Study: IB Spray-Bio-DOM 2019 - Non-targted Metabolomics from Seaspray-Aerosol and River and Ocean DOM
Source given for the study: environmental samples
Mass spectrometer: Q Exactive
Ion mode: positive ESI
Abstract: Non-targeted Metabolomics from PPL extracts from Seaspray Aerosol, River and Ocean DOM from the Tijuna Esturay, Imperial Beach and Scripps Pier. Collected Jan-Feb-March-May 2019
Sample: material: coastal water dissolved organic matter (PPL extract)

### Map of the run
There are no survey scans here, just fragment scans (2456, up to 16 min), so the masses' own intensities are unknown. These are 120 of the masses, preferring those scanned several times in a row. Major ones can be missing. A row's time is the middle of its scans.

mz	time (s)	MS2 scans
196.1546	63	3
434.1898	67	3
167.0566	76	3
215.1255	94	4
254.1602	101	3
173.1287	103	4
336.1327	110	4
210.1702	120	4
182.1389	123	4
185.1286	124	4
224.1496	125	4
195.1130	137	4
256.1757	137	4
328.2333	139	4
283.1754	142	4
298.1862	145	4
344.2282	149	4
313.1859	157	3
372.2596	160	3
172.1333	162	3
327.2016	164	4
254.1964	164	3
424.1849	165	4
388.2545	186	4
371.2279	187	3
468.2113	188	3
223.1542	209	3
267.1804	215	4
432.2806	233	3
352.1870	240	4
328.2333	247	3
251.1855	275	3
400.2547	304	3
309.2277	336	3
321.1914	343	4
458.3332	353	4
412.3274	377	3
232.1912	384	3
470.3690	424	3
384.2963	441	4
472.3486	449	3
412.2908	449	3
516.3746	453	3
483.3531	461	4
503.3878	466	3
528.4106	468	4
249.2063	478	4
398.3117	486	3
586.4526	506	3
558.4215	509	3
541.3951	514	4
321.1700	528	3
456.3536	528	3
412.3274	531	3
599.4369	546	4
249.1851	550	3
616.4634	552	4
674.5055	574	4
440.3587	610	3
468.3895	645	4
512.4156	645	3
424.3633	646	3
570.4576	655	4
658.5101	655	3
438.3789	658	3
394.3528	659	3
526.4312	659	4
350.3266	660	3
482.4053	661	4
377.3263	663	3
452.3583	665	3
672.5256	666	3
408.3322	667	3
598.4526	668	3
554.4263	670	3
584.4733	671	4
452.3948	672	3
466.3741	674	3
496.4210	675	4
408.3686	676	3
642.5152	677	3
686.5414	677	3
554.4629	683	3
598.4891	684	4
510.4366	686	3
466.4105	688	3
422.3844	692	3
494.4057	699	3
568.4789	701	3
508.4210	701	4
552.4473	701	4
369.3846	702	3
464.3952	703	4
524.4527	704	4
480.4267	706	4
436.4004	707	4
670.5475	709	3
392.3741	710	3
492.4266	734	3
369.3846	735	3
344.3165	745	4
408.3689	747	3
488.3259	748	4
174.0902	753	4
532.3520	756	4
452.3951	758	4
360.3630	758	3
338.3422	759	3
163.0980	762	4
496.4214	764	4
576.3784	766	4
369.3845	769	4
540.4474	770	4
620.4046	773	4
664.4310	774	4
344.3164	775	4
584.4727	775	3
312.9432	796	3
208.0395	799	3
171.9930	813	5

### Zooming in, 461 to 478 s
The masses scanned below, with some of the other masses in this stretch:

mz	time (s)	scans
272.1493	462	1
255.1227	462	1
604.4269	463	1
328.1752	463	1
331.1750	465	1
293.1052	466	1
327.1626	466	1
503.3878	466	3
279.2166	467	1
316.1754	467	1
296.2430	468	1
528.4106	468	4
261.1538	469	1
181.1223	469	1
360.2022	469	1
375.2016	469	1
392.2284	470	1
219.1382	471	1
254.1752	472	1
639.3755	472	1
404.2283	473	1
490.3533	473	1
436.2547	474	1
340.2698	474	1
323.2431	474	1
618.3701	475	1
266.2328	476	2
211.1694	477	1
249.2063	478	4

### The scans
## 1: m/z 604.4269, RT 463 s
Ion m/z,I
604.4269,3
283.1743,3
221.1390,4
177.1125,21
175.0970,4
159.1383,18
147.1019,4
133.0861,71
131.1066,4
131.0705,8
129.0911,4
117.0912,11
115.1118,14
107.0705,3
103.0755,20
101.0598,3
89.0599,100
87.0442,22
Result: Likely formula C28H58O12 ([M+NH4]+, ion C28H62NO12+). Class: Organooxygen compounds.
Fragment ions: 87.0442 C4H7O2+; 89.0599 C4H9O2+; 103.0755 C5H11O2+; 115.1118 C7H15O+; 117.0912 C6H13O2+; 131.0705 C6H11O3+; 159.1383 C9H19O2+; 175.0970 C8H15O4+; 177.1125 C8H17O4+; 604.4269 C28H62NO12+ precursor
Possible structures for C28H58O12 [M+NH4]+ (probability): CC(CO)OCC(C)OCC(C)OCC(C)OCC(C)OCC(C)OCCOCCOCCOCCOCCO (in silico), p=0.09; CC(O)COC(C)COC(C)COC(C)COC(C)COC(C)COCCOCCOCCOCCOCCO (in silico), p=0.04; not listed, p=0.87

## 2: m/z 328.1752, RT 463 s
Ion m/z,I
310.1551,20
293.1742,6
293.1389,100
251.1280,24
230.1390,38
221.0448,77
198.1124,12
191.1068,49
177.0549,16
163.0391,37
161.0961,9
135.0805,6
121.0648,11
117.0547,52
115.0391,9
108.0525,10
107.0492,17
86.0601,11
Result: The ion is C16H26NO6+.
Fragment ions: 107.0492 C7H7O+; 115.0391 C5H7O3+; 117.0547 C5H9O3+; 121.0648 C8H9O+; 135.0805 C9H11O+; 161.0961 C11H13O+; 163.0391 C9H7O3+; 177.0549 C10H9O3+; 191.1068 C12H15O2+; 198.1124 C10H16NO3+; 230.1390 C11H20NO4+; 251.1280 C14H19O4+; 293.1389 C16H21O5+

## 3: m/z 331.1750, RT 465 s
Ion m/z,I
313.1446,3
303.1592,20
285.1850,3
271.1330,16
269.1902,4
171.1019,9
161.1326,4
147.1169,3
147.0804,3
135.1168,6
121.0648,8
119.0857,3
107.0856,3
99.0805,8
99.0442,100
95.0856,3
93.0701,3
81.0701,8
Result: Tentative composition C16H27O7+. This scan alone may not settle the call.
Fragment ions: 81.0701 C6H9+; 99.0442 C5H7O2+; 99.0805 C6H11O+; 121.0648 C8H9O+; 135.1168 C10H15+; 171.1019 C9H15O3+

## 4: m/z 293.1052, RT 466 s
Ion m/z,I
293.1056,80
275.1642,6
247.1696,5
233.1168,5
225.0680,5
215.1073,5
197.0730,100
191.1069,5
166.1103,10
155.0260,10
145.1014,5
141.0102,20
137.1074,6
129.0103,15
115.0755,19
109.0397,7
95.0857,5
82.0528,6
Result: [M+H]+ of C15H17ClN2O2: Climbazole, CC(C)(C)C(=O)C(Oc1ccc(Cl)cc1)n1ccnc1, or an isomer much like it.
Fragment ions: 95.0857 C7H11+; 109.0397 C5H5N2O+; 115.0755 C6H11O2+; 129.0103 C6H6ClO+; 137.1074 C8H13N2+; 141.0102 C7H6ClO+; 145.1014 C11H13+; 155.0260 C8H8ClO+; 191.1069 C12H15O2+; 197.0730 C11H14ClO+; 215.1073 C14H15O2+; 225.0680 C12H14ClO2+; 293.1056 C15H18ClN2O2+ precursor
Possible structures for C15H17ClN2O2 [M+H]+ (probability): Climbazole, CC(C)(C)C(=O)C(Oc1ccc(Cl)cc1)n1ccnc1, p=0.50; not listed, p=0.50

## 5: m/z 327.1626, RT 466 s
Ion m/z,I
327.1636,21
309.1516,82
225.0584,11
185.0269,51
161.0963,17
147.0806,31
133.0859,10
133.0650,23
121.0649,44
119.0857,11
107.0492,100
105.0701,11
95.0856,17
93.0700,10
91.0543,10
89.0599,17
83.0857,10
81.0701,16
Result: Tentative composition C17H27O4S+.
Fragment ions: 81.0701 C6H9+; 83.0857 C6H11+; 91.0543 C7H7+; 93.0700 C7H9+; 95.0856 C7H11+; 105.0701 C8H9+; 107.0492 C7H7O+; 119.0857 C9H11+; 121.0649 C8H9O+; 133.0650 C9H9O+; 147.0806 C10H11O+; 161.0963 C11H13O+; 185.0269 C8H9O3S+; 225.0584 C11H13O3S+; 309.1516 C17H25O3S+; 327.1636 C17H27O4S+ precursor

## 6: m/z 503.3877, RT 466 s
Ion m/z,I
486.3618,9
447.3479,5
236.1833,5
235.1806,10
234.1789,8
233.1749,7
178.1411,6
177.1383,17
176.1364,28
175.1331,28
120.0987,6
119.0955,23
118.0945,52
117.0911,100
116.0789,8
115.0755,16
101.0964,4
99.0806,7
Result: Fragments with one fitting formula: 117.0911 C6H13O2+, 115.0755 C6H11O2+, 99.0806 C6H11O+. No confident formula. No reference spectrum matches.

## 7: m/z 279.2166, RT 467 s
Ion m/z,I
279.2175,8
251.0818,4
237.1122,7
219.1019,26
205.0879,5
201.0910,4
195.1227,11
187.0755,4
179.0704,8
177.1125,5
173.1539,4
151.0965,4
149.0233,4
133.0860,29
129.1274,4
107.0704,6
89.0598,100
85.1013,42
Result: The ion is C14H31O5+.
Fragment ions: 85.1013 C6H13+; 89.0598 C4H9O2+; 107.0704 C4H11O3+; 129.1274 C8H17O+; 173.1539 C10H21O2+; 177.1125 C8H17O4+; 195.1227 C8H19O5+; 279.2175 C14H31O5+ precursor

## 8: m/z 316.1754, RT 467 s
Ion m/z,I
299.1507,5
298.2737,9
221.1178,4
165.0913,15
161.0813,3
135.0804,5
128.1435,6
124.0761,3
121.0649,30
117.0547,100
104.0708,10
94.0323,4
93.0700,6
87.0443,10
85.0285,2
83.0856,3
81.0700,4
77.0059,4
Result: The ion is C15H26NO6+.
Fragment ions: 87.0443 C4H7O2+; 93.0700 C7H9+; 117.0547 C5H9O3+; 121.0649 C8H9O+; 135.0804 C9H11O+; 165.0913 C10H13O2+; 221.1178 C13H17O3+

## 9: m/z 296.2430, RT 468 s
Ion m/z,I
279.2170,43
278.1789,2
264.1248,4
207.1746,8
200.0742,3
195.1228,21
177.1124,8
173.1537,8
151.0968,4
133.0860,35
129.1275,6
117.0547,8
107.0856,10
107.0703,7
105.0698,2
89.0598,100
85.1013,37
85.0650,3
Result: Likely formula C14H30O5 ([M+NH4]+, ion C14H34NO5+). Class: Organooxygen compounds.
Fragment ions: 85.1013 C6H13+; 89.0598 C4H9O2+; 107.0703 C4H11O3+; 107.0856 C8H11+; 117.0547 C5H9O3+; 129.1275 C8H17O+; 151.0968 C6H15O4+; 195.1228 C8H19O5+; 207.1746 C14H23O+; 279.2170 C14H31O5+
Possible structures for C14H30O5 [M+NH4]+ (probability): 2-[2-[2-[2-(4-methylpentoxy)ethoxy]ethoxy]ethoxy]ethanol, CC(C)CCCOCCOCCOCCOCCO, p=0.12; 2-[2-[2-[2-(3-methylpentoxy)ethoxy]ethoxy]ethoxy]ethanol, CCC(C)CCOCCOCCOCCOCCO, p=0.05; 2-[2-[2-(2-hexoxyethoxy)ethoxy]ethoxy]ethanol, CCCCCCOCCOCCOCCOCCO (in silico), p=0.04; not listed, p=0.79

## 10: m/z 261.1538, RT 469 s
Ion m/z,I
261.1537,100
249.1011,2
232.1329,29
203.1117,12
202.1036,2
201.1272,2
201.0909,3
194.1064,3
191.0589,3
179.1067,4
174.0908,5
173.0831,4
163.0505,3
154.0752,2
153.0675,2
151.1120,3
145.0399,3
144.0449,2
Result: No confident formula. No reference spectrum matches.

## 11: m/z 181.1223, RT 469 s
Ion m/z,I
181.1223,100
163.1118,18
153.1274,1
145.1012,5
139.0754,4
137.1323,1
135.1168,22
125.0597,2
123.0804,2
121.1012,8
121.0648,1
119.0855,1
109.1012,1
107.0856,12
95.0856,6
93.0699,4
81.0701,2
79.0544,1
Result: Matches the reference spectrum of Dihydroactinidiolide. Formula C11H16O2, ion [M+H]+, structure CC1(C)CCCC2(C)OC(=O)C=C12. Compound class: Organoheterocyclic compounds / Benzofurans.
Fragment ions: 79.0544 C6H7+; 81.0701 C6H9+; 93.0699 C7H9+; 95.0856 C7H11+; 107.0856 C8H11+; 109.1012 C8H13+; 119.0855 C9H11+; 121.0648 C8H9O+; 121.1012 C9H13+; 123.0804 C8H11O+; 125.0597 C7H9O2+; 135.1168 C10H15+; 137.1323 C10H17+; 139.0754 C8H11O2+; 145.1012 C11H13+; 153.1274 C10H17O+; 163.1118 C11H15O+; 181.1223 C11H17O2+ precursor

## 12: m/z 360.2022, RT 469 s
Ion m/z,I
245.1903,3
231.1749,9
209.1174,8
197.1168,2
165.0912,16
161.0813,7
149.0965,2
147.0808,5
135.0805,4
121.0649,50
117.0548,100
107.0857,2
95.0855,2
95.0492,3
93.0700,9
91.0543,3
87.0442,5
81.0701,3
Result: [M+NH4]+ of C17H26O7, probably COC(=O)COCCOCCOCCOCCOc1ccccc1. Class: Phenol ethers.
Fragment ions: 87.0442 C4H7O2+; 93.0700 C7H9+; 117.0548 C5H9O3+ (*CCOCC(=O)OC); 121.0649 C8H9O+ (*CCOc1ccccc1); 135.0805 C9H11O+; 147.0808 C10H11O+; 161.0813 C7H13O4+ (*CCOCCOCC(=O)OC); 165.0912 C10H13O2+ (*CCOCCOc1ccccc1); 209.1174 C12H17O3+ (*CCOCCOCCOc1ccccc1); 231.1749 C16H23O+
Possible structures for C17H26O7 [M+NH4]+ (probability): COC(=O)COCCOCCOCCOCCOc1ccccc1, p=0.71; not listed, p=0.29

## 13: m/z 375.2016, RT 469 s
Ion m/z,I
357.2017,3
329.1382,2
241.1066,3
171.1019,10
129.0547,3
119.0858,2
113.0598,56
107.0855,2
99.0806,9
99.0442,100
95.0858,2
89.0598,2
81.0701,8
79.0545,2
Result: Likely formula C18H30O8 ([M+H]+, ion C18H31O8+).
Fragment ions: 81.0701 C6H9+; 99.0442 C5H7O2+; 99.0806 C6H11O+; 113.0598 C6H9O2+; 171.1019 C9H15O3+

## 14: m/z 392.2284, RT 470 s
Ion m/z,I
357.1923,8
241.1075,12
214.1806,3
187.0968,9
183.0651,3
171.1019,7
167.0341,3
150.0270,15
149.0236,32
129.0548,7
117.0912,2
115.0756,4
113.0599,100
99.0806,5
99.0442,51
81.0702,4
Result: Elutes with scan 13, and together they fit one molecule, C18H30O8, as [M+H]+ there and [M+NH4]+ here. The ion is then C18H34NO8+.
Fragment ions: 99.0442 C5H7O2+; 99.0806 C6H11O+; 113.0599 C6H9O2+; 115.0756 C6H11O2+; 129.0548 C6H9O3+; 149.0236 C8H5O3+; 171.1019 C9H15O3+; 187.0968 C9H15O4+; 357.1923 C18H29O7+

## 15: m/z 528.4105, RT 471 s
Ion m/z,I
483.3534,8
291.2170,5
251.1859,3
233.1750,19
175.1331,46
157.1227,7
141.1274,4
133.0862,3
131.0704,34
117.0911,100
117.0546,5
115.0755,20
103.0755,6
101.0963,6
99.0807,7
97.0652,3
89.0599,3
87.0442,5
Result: Likely formula C26H54O9 ([M+NH4]+, ion C26H58NO9+). Class: Organooxygen compounds.
Fragment ions: 87.0442 C4H7O2+; 99.0807 C6H11O+; 101.0963 C6H13O+; 103.0755 C5H11O2+; 115.0755 C6H11O2+; 117.0546 C5H9O3+; 117.0911 C6H13O2+; 131.0704 C6H11O3+; 141.1274 C9H17O+; 157.1227 C9H17O2+; 175.1331 C9H19O3+; 233.1750 C12H25O4+; 483.3534 C24H51O9+
Possible structures for C26H54O9 [M+NH4]+ (probability): CCOCC(C)OCC(C)OCC(C)OCC(C)OCC(C)OCC(C)OCC(C)OCC(C)O, p=0.24; CCOC(C)COC(C)COC(C)COC(C)COC(C)COC(C)COC(C)COC(C)CO, p=0.15; not listed, p=0.61

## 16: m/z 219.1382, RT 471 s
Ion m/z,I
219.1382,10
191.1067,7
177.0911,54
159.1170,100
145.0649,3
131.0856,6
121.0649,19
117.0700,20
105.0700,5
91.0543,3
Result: The ion is C14H19O2+.
Fragment ions: 105.0700 C8H9+; 117.0700 C9H9+; 121.0649 C8H9O+; 131.0856 C10H11+; 159.1170 C12H15+; 177.0911 C11H13O2+; 191.1067 C12H15O2+; 219.1382 C14H19O2+ precursor

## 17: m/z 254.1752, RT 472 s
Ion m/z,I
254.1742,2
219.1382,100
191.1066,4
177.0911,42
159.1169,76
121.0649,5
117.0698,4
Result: Likely formula C14H20O3 ([M+NH4]+, ion C14H24NO3+). Class: Prenol lipids.
Fragment ions: 117.0698 C9H9+; 121.0649 C8H9O+; 159.1169 C12H15+; 177.0911 C11H13O2+; 191.1066 C12H15O2+; 219.1382 C14H19O2+; 254.1742 C14H24NO3+ precursor

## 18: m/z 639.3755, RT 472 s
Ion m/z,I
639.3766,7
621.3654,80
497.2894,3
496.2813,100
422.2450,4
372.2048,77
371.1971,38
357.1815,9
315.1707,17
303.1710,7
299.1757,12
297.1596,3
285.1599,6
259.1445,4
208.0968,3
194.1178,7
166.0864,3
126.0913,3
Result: Tentative composition C35H51N4O7+.
Fragment ions: 194.1178 C11H16NO2+; 285.1599 C17H21N2O2+; 299.1757 C18H23N2O2+; 303.1710 C17H23N2O3+; 315.1707 C18H23N2O3+; 357.1815 C20H25N2O4+; 371.1971 C21H27N2O4+; 372.2048 C21H28N2O4+•; 422.2450 C25H32N3O3+; 496.2813 C28H38N3O5+; 621.3654 C35H49N4O6+; 639.3766 C35H51N4O7+ precursor

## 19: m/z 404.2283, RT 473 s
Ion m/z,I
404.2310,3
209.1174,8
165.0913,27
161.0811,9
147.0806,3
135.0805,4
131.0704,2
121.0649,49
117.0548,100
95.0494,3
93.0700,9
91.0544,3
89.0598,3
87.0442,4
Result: Tentatively COC(=O)COCCOCCOCCOCCOCCOc1ccccc1 (C19H30O8, [M+NH4]+).
Fragment ions: 87.0442 C4H7O2+; 93.0700 C7H9+; 117.0548 C5H9O3+; 121.0649 C8H9O+; 161.0811 C7H13O4+; 165.0913 C10H13O2+; 209.1174 C12H17O3+; 404.2310 C19H34NO8+ precursor
Possible structures for C19H30O8 [M+NH4]+ (probability): COC(=O)COCCOCCOCCOCCOCCOc1ccccc1, p=0.69; not listed, p=0.31

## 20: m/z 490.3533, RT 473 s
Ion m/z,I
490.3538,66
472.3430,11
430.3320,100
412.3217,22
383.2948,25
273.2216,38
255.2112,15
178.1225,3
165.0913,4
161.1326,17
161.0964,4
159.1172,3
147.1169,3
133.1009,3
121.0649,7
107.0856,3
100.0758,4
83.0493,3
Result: The ion is C29H48NO5+. Class: Steroids and steroid derivatives.
Fragment ions: 121.0649 C8H9O+; 161.0964 C11H13O+; 161.1326 C12H17+; 255.2112 C19H27+; 273.2216 C19H29O+; 383.2948 C26H39O2+; 412.3217 C27H42NO2+; 430.3320 C27H44NO3+; 472.3430 C29H46NO4+; 490.3538 C29H48NO5+ precursor

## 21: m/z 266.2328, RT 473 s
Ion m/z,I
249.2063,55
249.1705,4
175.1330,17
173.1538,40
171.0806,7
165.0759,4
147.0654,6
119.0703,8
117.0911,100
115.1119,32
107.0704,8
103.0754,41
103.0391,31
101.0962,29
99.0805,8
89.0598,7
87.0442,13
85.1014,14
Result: Likely formula C13H28O4 ([M+NH4]+, ion C13H32NO4+). Class: Organooxygen compounds. This scan alone may not settle the call.
Fragment ions: 85.1014 C6H13+; 87.0442 C4H7O2+; 89.0598 C4H9O2+; 99.0805 C6H11O+; 101.0962 C6H13O+; 103.0391 C4H7O3+; 103.0754 C5H11O2+; 107.0704 C4H11O3+; 115.1119 C7H15O+; 117.0911 C6H13O2+; 119.0703 C5H11O3+; 173.1538 C10H21O2+; 249.2063 C13H29O4+
Possible structures for C13H28O4 [M+NH4]+ (probability): 3-[3-(3-butoxypropoxy)propoxy]propan-1-ol, CCCCOCCCOCCCOCCCO, p=0.21; Tri(propylene glycol) butyl ether, CCCCOCC(C)OCC(C)OCC(C)O, p=0.05; not listed, p=0.74

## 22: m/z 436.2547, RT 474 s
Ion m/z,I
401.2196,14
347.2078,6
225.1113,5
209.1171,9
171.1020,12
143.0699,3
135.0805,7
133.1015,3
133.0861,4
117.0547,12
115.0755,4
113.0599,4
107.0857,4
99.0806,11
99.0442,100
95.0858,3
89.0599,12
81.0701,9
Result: Likely formula C20H34O9 ([M+NH4]+, ion C20H38NO9+).
Fragment ions: 81.0701 C6H9+; 89.0599 C4H9O2+; 99.0442 C5H7O2+; 99.0806 C6H11O+; 115.0755 C6H11O2+; 117.0547 C5H9O3+; 135.0805 C9H11O+; 171.1020 C9H15O3+; 209.1171 C12H17O3+; 347.2078 C17H31O7+

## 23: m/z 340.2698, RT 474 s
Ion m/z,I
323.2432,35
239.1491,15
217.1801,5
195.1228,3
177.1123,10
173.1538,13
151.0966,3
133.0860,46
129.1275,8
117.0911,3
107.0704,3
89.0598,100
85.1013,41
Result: Likely formula C16H34O6 ([M+NH4]+, ion C16H38NO6+).
Fragment ions: 85.1013 C6H13+; 89.0598 C4H9O2+; 129.1275 C8H17O+; 173.1538 C10H21O2+; 177.1123 C8H17O4+; 239.1491 C10H23O6+; 323.2432 C16H35O6+

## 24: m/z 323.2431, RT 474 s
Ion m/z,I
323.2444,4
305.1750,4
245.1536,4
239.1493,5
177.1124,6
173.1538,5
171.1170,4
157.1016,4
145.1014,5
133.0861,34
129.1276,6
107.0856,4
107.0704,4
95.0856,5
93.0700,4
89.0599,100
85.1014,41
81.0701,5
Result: Appears at about the same time as scan 23, and the two masses fit one molecule, C16H34O6, as [M+NH4]+ there and [M+H]+ here. The ion is then C16H35O6+.
Fragment ions: 81.0701 C6H9+; 85.1014 C6H13+; 89.0599 C4H9O2+; 93.0700 C7H9+; 95.0856 C7H11+; 107.0704 C4H11O3+; 107.0856 C8H11+; 129.1276 C8H17O+; 145.1014 C11H13+; 173.1538 C10H21O2+; 177.1124 C8H17O4+; 239.1493 C10H23O6+; 323.2444 C16H35O6+ precursor

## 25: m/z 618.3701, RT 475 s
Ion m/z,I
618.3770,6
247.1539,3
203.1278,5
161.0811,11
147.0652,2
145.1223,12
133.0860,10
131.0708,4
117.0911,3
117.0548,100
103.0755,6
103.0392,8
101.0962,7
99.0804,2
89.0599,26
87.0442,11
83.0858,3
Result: Likely formula C27H52O14 ([M+NH4]+, ion C27H56NO14+). Class: Carboxylic acids and derivatives.
Fragment ions: 87.0442 C4H7O2+; 89.0599 C4H9O2+; 101.0962 C6H13O+; 103.0392 C4H7O3+; 103.0755 C5H11O2+; 117.0548 C5H9O3+; 145.1223 C8H17O2+; 161.0811 C7H13O4+; 203.1278 C10H19O4+; 618.3770 C27H56NO14+ precursor
Possible structures (probability): COC(=O)COCCOCCOCCOCCOCCOCCOCCOCCOCCOCC(=O)OC(C)(C)C as [M+NH4]+, p=0.08; CCOC(=O)CCOCCOCCOCCOCCOCCOCCOCCOCCOCCOCCC(=O)OC as [M+NH4]+, p=0.08; NCCOCCOCCOCCOCCOCCOCCOCCOCCOCCOCCOCCOCCC(=O)O as [M+H]+, p=0.04; not listed, p=0.80

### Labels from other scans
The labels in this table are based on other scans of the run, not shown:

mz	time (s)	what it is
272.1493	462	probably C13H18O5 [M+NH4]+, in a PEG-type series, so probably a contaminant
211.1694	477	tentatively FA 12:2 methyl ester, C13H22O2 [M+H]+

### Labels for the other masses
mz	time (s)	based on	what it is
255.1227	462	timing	probably [M+H]+ of the molecule that gives 272.1493 (C13H18O5), in a PEG-type series, so probably a contaminant
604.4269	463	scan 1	probably C28H58O12 [M+NH4]+, in a PEG-type series, so probably a contaminant
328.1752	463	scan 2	C16H26NO6+
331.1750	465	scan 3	tentatively C16H27O7+
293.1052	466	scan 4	Climbazole or an isomer, C15H17ClN2O2 [M+H]+
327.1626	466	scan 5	tentatively C17H27O4S+
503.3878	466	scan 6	no label
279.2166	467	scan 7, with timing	probably [M+H]+ of the molecule that gives 296.2430 (C14H30O5), in a PEG-type series, so probably a contaminant
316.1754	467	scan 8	C15H26NO6+, in a PEG-type series, so probably a contaminant
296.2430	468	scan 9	probably C14H30O5 [M+NH4]+, in a PEG-type series, so probably a contaminant
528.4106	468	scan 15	probably C26H54O9 [M+NH4]+
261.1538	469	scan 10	no label
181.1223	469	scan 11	putatively Dihydroactinidiolide, C11H16O2 [M+H]+
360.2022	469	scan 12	likely COC(=O)COCCOCCOCCOCCOc1ccccc1, C17H26O7 [M+NH4]+, usually a lab contaminant
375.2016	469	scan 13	probably C18H30O8 [M+H]+
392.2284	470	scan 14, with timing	probably [M+NH4]+ of the molecule that gives 375.2016 (C18H30O8)
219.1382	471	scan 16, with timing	probably [M+H-H2O]+ of the molecule that gives 254.1752 (C14H20O3)
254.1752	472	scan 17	probably C14H20O3 [M+NH4]+
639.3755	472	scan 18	tentatively C35H51N4O7+
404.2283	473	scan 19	tentatively COC(=O)COCCOCCOCCOCCOCCOc1ccccc1, C19H30O8 [M+NH4]+, usually a lab contaminant
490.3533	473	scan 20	C29H48NO5+
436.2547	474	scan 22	probably C20H34O9 [M+NH4]+, in a PEG-type series, so probably a contaminant
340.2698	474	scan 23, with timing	probably [M+NH4]+ of the molecule that gives 323.2431 (C16H34O6)
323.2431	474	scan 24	probably C16H34O6 [M+H]+
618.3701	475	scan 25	probably C27H52O14 [M+NH4]+
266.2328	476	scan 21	probably C13H28O4 [M+NH4]+
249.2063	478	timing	probably [M+H]+ of the molecule that gives 266.2328 (C13H28O4)

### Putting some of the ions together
- At 462 s, 2 masses probably come from one molecule, C13H18O5, in a PEG-type series, so probably a contaminant: 272.1493 [M+NH4]+ and 255.1227 [M+H]+.
- At 468 s, 2 masses probably come from one molecule, C14H30O5, in a PEG-type series, so probably a contaminant: 296.2430 [M+NH4]+ and 279.2166 [M+H]+.
- At 469 s, 2 masses probably come from one molecule, C18H30O8: 375.2016 [M+H]+ and 392.2284 [M+NH4]+.
- At 472 s, 2 masses probably come from one molecule, C14H20O3: 254.1752 [M+NH4]+ and 219.1382 [M+H-H2O]+.
- At 474 s, 2 masses probably come from one molecule, C16H34O6: 323.2431 [M+H]+ and 340.2698 [M+NH4]+.
- At 476 s, 2 masses probably come from one molecule, C13H28O4: 266.2328 [M+NH4]+ and 249.2063 [M+H]+.